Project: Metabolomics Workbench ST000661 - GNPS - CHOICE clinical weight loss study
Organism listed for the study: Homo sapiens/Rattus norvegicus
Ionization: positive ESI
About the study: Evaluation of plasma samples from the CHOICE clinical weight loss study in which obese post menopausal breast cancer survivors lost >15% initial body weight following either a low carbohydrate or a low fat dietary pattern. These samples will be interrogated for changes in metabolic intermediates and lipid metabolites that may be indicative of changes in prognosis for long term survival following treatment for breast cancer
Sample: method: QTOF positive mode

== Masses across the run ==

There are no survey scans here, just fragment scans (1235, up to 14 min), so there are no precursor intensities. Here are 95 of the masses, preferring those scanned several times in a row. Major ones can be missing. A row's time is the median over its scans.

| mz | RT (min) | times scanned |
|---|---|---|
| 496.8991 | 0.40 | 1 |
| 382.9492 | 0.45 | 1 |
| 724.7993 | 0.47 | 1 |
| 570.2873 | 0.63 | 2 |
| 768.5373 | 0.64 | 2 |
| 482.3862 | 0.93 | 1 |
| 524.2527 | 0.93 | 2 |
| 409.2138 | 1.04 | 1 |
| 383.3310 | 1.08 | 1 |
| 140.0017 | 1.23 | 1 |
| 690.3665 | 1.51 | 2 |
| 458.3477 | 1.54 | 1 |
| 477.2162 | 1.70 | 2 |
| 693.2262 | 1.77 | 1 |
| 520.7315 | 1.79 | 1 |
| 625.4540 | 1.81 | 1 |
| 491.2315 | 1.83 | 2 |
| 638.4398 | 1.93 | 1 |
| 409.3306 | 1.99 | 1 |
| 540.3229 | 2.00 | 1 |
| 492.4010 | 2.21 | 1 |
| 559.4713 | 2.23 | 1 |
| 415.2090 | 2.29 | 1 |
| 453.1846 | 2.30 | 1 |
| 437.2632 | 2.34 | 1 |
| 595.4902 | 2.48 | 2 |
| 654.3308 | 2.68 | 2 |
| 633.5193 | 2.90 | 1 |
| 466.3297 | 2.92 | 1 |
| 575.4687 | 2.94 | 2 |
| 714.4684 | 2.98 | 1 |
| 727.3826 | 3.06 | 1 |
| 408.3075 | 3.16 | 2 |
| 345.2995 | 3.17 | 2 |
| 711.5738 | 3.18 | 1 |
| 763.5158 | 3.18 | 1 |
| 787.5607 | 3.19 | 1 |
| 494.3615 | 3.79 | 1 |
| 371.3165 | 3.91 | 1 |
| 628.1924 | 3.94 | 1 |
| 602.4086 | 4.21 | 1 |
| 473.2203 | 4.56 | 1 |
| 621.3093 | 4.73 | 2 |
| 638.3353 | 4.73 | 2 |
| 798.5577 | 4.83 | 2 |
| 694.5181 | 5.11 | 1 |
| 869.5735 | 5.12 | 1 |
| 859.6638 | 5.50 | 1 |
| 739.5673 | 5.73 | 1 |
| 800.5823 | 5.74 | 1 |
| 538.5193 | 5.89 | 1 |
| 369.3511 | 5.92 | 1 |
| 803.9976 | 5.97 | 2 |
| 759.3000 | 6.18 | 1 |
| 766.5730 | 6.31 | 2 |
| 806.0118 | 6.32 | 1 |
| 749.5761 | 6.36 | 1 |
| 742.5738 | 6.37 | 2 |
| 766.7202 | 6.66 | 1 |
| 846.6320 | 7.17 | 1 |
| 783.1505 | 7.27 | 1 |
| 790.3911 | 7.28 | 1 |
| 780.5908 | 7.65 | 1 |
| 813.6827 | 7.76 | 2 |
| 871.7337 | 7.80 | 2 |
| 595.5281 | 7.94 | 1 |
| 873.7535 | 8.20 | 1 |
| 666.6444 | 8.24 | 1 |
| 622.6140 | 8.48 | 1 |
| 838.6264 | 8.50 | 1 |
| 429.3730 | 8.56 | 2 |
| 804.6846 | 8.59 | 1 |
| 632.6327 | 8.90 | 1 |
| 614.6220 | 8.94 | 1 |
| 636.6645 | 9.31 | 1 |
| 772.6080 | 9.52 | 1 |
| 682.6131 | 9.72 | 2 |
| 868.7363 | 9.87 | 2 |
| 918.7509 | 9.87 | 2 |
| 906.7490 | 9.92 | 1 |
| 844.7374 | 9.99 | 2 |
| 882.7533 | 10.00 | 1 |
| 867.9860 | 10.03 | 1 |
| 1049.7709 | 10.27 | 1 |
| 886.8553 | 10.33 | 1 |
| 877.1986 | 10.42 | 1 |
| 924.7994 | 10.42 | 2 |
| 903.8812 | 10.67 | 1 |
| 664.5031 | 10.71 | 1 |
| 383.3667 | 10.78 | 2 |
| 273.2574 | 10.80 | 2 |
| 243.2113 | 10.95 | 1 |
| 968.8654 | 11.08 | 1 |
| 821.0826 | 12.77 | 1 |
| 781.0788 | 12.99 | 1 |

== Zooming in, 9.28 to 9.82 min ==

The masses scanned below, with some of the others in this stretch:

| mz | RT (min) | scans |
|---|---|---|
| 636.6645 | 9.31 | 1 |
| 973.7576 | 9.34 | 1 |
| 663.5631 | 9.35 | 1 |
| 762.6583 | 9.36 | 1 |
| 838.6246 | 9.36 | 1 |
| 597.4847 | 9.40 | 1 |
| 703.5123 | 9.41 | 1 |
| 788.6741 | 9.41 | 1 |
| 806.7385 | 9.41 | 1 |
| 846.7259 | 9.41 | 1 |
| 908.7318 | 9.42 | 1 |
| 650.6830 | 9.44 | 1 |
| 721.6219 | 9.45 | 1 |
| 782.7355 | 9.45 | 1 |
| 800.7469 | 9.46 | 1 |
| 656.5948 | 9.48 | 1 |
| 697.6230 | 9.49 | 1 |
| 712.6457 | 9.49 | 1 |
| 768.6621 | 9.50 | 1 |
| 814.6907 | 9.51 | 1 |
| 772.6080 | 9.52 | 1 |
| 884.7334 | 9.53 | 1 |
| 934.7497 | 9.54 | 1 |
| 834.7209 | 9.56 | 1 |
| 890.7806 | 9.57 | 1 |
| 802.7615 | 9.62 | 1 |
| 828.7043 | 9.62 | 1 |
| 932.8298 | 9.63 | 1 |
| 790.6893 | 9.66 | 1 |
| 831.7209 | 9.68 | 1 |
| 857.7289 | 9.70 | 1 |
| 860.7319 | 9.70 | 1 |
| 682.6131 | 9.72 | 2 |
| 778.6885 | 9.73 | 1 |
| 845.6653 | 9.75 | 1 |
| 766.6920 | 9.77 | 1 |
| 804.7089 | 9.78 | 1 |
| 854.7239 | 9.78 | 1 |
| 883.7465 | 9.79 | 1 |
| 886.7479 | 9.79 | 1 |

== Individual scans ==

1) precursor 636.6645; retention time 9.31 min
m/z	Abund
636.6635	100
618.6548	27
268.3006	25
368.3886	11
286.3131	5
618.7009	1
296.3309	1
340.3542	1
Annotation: Tentatively N-[(2S,3R)-3-hydroxyoctadecan-2-yl]tetracosanamide, CCCCCCCCCCCCCCCCCCCCCCCC(=O)NC(C)C(O)CCCCCCCCCCCCCCC or a related isomer (C42H85NO2, [M+H]+).
Peak formulas, by exact mass: m/z 268.3006 C18H38N+ | m/z 368.3886 C24H50NO+ | m/z 618.6548 C42H84NO+ (loss of H2O) | m/z 636.6635 precursor

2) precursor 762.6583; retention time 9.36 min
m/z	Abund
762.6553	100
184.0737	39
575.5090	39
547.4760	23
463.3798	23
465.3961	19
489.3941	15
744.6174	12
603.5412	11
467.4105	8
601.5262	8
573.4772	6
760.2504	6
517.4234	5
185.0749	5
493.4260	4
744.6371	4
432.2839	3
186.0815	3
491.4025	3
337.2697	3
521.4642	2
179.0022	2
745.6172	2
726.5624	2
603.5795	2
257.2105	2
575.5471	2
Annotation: Formula only (level 4): ion C47H88NO6+; adduct uncertain.
Peak formulas, by exact mass: m/z 257.2105 C15H29O3+ | m/z 463.3798 C29H51O4+ | m/z 465.3961 C29H53O4+ | m/z 467.4105 C29H55O4+ | m/z 489.3941 C31H53O4+ | m/z 493.4260 C31H57O4+ | m/z 517.4234 C33H57O4+ | m/z 547.4760 C35H63O4+ | m/z 573.4772 C36H63NO4+• | m/z 762.6553 precursor

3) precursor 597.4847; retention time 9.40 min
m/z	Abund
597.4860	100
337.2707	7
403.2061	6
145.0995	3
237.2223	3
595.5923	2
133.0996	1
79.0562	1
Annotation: Best ion formula, uncertain: C39H65O4+. This scan alone may not settle the call.

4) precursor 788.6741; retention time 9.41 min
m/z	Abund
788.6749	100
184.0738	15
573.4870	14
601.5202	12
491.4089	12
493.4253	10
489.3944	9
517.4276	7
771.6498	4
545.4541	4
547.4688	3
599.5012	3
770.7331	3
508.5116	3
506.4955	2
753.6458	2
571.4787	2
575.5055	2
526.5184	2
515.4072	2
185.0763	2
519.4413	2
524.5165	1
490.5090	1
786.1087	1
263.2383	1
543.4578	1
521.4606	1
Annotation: Formula only (level 4): ion C49H90NO6+; adduct uncertain.
Peak formulas, by exact mass: m/z 263.2383 C18H31O+ | m/z 489.3944 C31H53O4+ | m/z 491.4089 C31H55O4+ | m/z 493.4253 C31H57O4+ | m/z 506.4955 C33H64NO2+ | m/z 508.5116 C33H66NO2+ | m/z 517.4276 C33H57O4+ | m/z 519.4413 C33H59O4+ | m/z 521.4606 C33H61O4+ | m/z 526.5184 C33H68NO3+ | m/z 573.4870 C37H65O4+ | m/z 575.5055 C37H67O4+ | m/z 601.5202 C39H69O4+ | m/z 753.6458 C49H85O5+ (loss of H2O + NH3) | m/z 771.6498 C49H87O6+ (loss of NH3) | m/z 788.6749 precursor

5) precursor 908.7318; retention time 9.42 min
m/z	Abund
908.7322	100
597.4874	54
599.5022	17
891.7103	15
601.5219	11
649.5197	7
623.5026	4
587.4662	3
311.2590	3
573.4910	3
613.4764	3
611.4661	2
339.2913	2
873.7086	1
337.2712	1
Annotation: Ion C57H98NO7+, likely [M+NH4]+ of C57H94O7; structure open.
Peak formulas, by exact mass: m/z 311.2590 C19H35O3+ | m/z 573.4910 C37H65O4+ | m/z 587.4662 C37H63O5+ | m/z 597.4874 C39H65O4+ | m/z 599.5022 C39H67O4+ | m/z 601.5219 C39H69O4+ | m/z 611.4661 C39H63O5+ | m/z 623.5026 C41H67O4+ | m/z 649.5197 C43H69O4+ | m/z 891.7103 C57H95O7+ (loss of NH3) | m/z 908.7322 precursor

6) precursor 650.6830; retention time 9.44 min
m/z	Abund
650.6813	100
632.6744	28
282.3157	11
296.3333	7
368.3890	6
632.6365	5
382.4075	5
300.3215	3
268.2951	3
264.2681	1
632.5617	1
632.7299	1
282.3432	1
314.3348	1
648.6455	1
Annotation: Ion C43H88NO2+, likely [M+H]+ of C43H87NO2; structure open. Class: Sphingolipids.
Structure candidates for C43H87NO2 [M+H]+, most likely first: CCCCCCCCCCCCCCCCCCCCCCCC(=O)NC(CC)C(O)CCCCCCCCCCCCCCC (in silico) 0.08 | CCCCCCCCCCCCCCCCCCCCCCCC(=O)NC(C)C(O)CCCCCCCCCCCCCCCC (in silico) 0.07 | something else 0.85
Peak formulas, by exact mass: m/z 264.2681 C18H34N+ | m/z 282.3157 C19H40N+ | m/z 296.3333 C20H42N+ | m/z 368.3890 C24H50NO+ | m/z 382.4075 C25H52NO+ | m/z 632.6744 C43H86NO+ (loss of H2O) | m/z 650.6813 precursor

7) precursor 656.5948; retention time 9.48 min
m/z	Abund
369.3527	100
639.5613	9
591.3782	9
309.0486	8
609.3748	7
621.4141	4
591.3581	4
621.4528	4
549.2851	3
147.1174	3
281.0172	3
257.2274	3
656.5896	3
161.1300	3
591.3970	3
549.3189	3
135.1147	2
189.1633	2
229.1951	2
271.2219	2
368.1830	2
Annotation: Ion C43H78NO3+, likely [M+NH4]+ of C43H74O3; structure open. This scan alone may not settle the call.
Peak formulas, by exact mass: m/z 369.3527 C27H45+

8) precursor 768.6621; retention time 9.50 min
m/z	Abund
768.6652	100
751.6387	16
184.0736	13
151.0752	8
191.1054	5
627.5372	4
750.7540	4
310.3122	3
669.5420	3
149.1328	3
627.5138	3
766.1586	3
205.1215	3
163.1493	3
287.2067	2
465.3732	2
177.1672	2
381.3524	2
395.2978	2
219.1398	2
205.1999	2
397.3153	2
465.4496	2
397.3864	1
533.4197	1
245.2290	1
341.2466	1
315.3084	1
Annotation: Losses from the precursor: NH3 to 751.6387. Small ions: 163.1493 C12H19+, 149.1328 C11H17+.

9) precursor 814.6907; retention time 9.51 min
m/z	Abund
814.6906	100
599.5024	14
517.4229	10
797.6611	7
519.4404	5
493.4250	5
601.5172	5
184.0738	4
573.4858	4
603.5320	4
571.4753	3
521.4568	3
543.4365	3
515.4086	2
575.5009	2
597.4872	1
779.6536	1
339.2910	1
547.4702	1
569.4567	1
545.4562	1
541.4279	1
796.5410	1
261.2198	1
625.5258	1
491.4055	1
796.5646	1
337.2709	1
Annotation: Lipid: TG 48:5 (C51H88O6, [M+NH4]+).
Peak formulas, by exact mass: m/z 339.2910 C21H39O3+ | m/z 493.4250 C31H57O4+ | m/z 515.4086 C33H55O4+ | m/z 519.4404 C33H59O4+ | m/z 521.4568 C33H61O4+ | m/z 541.4279 C35H57O4+ | m/z 545.4562 C35H61O4+ | m/z 547.4702 C35H63O4+ | m/z 569.4567 C37H61O4+ | m/z 571.4753 C37H63O4+ | m/z 573.4858 C37H65O4+ | m/z 597.4872 C39H65O4+ | m/z 599.5024 C39H67O4+ | m/z 601.5172 C39H69O4+ | m/z 779.6536 C51H87O5+ (loss of H2O + NH3) | m/z 814.6906 precursor

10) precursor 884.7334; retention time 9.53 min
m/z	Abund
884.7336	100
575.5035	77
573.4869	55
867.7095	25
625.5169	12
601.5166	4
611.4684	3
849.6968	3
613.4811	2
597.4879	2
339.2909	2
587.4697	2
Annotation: Best ion formula, uncertain: C55H98NO7+.
Peak formulas, by exact mass: m/z 573.4869 C37H65O4+ | m/z 575.5035 C37H67O4+ | m/z 611.4684 C39H63O5+ | m/z 625.5169 C41H69O4+ | m/z 867.7095 C55H95O7+ (loss of NH3) | m/z 884.7336 precursor

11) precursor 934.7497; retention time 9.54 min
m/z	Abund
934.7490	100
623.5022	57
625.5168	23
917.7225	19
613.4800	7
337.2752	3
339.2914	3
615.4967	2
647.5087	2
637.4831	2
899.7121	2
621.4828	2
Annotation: Ion C59H100NO7+, likely [M+NH4]+ of C59H96O7; structure open.
Peak formulas, by exact mass: m/z 337.2752 C21H37O3+ | m/z 339.2914 C21H39O3+ | m/z 623.5022 C41H67O4+ | m/z 917.7225 C59H97O7+ (loss of NH3) | m/z 934.7490 precursor

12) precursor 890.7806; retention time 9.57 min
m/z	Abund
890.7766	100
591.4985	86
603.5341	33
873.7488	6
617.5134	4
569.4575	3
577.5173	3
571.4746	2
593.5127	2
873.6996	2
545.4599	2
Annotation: C55H100O7, [M+NH4]+: TG 52:3;O or an isomer (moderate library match).
Peak formulas, by exact mass: m/z 577.5173 C37H69O4+ | m/z 591.4985 C37H67O5+ | m/z 593.5127 C37H69O5+ | m/z 603.5341 C39H71O4+ | m/z 617.5134 C39H69O5+ | m/z 890.7766 precursor

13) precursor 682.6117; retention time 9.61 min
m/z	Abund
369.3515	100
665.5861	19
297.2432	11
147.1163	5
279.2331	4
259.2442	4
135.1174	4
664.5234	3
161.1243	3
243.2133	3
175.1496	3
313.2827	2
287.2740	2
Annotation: [M+NH4]+ of CE 18:2;O, C45H76O3.
Peak formulas, by exact mass: m/z 135.1174 C10H15+ | m/z 147.1163 C11H15+ | m/z 259.2442 C19H31+ | m/z 279.2331 C18H31O2+ | m/z 297.2432 C18H33O3+ | m/z 369.3515 C27H45+ | m/z 665.5861 C45H77O3+ (loss of NH3)

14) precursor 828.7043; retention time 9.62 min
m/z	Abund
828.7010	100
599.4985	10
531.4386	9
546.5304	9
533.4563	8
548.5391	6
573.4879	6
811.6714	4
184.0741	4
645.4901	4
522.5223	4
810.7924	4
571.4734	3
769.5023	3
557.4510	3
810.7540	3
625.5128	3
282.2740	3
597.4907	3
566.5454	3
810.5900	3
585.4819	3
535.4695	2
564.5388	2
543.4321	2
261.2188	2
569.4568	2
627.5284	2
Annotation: Formula only (level 4): ion C52H94NO6+; adduct uncertain.
Peak formulas, by exact mass: m/z 533.4563 C34H61O4+ | m/z 543.4321 C34H57NO4+• | m/z 548.5391 C36H70NO2+ | m/z 564.5388 C36H70NO3+ | m/z 566.5454 C40H70O+• | m/z 569.4568 C37H61O4+ | m/z 571.4734 C37H63O4+ | m/z 573.4879 C37H65O4+ | m/z 597.4907 C39H65O4+ | m/z 828.7010 precursor

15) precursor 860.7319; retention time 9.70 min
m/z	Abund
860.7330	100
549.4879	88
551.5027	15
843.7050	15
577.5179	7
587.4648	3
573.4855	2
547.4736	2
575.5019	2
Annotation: Ion C53H98NO7+, likely [M+NH4]+ of C53H94O7; structure open.
Peak formulas, by exact mass: m/z 549.4879 C35H65O4+ | m/z 551.5027 C35H67O4+ | m/z 577.5179 C37H69O4+ | m/z 843.7050 C53H95O7+ (loss of NH3) | m/z 860.7330 precursor

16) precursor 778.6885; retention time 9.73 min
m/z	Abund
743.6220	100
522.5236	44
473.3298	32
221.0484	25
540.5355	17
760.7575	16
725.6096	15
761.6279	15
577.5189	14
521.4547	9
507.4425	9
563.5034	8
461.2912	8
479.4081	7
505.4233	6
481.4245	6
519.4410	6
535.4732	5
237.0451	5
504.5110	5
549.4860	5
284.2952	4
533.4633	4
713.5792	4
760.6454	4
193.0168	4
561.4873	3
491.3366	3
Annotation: Composition C48H92NO6+; not identified further. This scan alone may not settle the call.

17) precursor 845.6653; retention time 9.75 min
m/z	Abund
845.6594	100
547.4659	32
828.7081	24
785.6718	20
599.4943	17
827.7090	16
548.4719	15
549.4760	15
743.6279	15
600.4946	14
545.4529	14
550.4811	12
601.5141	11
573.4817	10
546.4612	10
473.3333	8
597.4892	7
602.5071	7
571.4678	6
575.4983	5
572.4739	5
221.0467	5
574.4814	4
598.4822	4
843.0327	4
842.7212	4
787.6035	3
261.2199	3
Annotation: Best ion formula, uncertain: C53H90NaO6+. This ion alone may not settle the call.

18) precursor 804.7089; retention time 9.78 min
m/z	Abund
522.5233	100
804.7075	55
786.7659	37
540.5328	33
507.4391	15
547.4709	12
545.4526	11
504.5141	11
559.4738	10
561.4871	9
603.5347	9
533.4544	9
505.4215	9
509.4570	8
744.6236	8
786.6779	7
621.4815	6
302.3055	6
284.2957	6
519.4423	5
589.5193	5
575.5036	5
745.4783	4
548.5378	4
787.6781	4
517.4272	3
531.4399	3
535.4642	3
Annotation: Composition C50H94NO6+; not identified further.
Peak formulas, by exact mass: m/z 284.2957 C18H38NO+ | m/z 302.3055 C18H40NO2+ | m/z 504.5141 C34H66NO+ | m/z 507.4391 C32H59O4+ | m/z 509.4570 C32H61O4+ | m/z 519.4423 C33H59O4+ | m/z 522.5233 C34H68NO2+ | m/z 547.4709 C35H63O4+ | m/z 559.4738 C36H63O4+ | m/z 561.4871 C36H65O4+ | m/z 575.5036 C37H67O4+ | m/z 589.5193 C38H69O4+ | m/z 603.5347 C39H71O4+ | m/z 804.7075 precursor

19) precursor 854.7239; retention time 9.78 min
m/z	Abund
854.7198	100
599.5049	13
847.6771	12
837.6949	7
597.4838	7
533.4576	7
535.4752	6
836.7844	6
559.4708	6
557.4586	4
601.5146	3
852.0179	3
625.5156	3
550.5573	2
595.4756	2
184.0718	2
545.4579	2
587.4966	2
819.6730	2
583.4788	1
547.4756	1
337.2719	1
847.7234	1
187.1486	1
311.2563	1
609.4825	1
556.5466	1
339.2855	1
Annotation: Level 3: TG 51:6 | C54H92O6 | [M+NH4]+.
Peak formulas, by exact mass: m/z 187.1486 C14H19+ | m/z 533.4576 C34H61O4+ | m/z 535.4752 C34H63O4+ | m/z 545.4579 C35H61O4+ | m/z 547.4756 C35H63O4+ | m/z 550.5573 C36H72NO2+ | m/z 556.5466 C38H70NO+ | m/z 557.4586 C36H61O4+ | m/z 559.4708 C36H63O4+ | m/z 595.4756 C39H63O4+ | m/z 599.5049 C39H67O4+ | m/z 837.6949 C54H93O6+ (loss of NH3) | m/z 854.7198 precursor

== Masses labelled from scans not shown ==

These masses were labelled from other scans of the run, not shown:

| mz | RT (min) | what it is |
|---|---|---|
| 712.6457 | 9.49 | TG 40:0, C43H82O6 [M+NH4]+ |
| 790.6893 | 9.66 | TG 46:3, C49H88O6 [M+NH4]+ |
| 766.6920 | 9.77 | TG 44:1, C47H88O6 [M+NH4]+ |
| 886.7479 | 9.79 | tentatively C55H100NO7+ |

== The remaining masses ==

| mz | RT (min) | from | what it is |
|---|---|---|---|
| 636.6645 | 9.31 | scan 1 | tentatively N-[(2S,3R)-3-hydroxyoctadecan-2-yl]tetracosanamide or an isomer, C42H85NO2 [M+H]+ |
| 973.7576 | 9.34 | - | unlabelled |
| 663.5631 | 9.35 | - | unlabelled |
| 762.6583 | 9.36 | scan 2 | C47H88NO6+ |
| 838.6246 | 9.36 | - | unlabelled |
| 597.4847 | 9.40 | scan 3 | tentatively C39H65O4+ |
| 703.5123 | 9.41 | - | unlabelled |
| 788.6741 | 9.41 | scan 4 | C49H90NO6+ |
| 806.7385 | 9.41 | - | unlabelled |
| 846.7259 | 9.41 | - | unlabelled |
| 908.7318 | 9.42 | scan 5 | probably C57H94O7 [M+NH4]+ |
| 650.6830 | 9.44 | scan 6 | probably C43H87NO2 [M+H]+ |
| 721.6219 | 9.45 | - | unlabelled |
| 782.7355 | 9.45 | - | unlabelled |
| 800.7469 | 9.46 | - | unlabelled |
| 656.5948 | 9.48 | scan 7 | probably C43H74O3 [M+NH4]+ |
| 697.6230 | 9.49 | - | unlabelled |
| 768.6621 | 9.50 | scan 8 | unlabelled |
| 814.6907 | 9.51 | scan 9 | TG 48:5, C51H88O6 [M+NH4]+ |
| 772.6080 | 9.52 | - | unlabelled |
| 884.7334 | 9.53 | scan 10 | tentatively C55H98NO7+ |
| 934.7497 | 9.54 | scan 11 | probably C59H96O7 [M+NH4]+ |
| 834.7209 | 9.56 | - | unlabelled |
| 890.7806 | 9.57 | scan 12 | tentatively TG 52:3;O or an isomer, C55H100O7 [M+NH4]+ |
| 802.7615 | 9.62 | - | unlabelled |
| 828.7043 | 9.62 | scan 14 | C52H94NO6+ |
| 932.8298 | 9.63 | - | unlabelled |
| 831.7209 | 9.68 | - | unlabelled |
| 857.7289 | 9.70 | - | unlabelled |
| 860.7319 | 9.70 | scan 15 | probably C53H94O7 [M+NH4]+ |
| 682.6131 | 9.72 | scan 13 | CE 18:2;O, C45H76O3 [M+NH4]+ |
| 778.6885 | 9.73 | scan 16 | probably C48H92NO6+ |
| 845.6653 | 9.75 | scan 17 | tentatively C53H90NaO6+ |
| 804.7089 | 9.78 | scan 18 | C50H94NO6+ |
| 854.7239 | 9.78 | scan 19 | TG 51:6, C54H92O6 [M+NH4]+ |
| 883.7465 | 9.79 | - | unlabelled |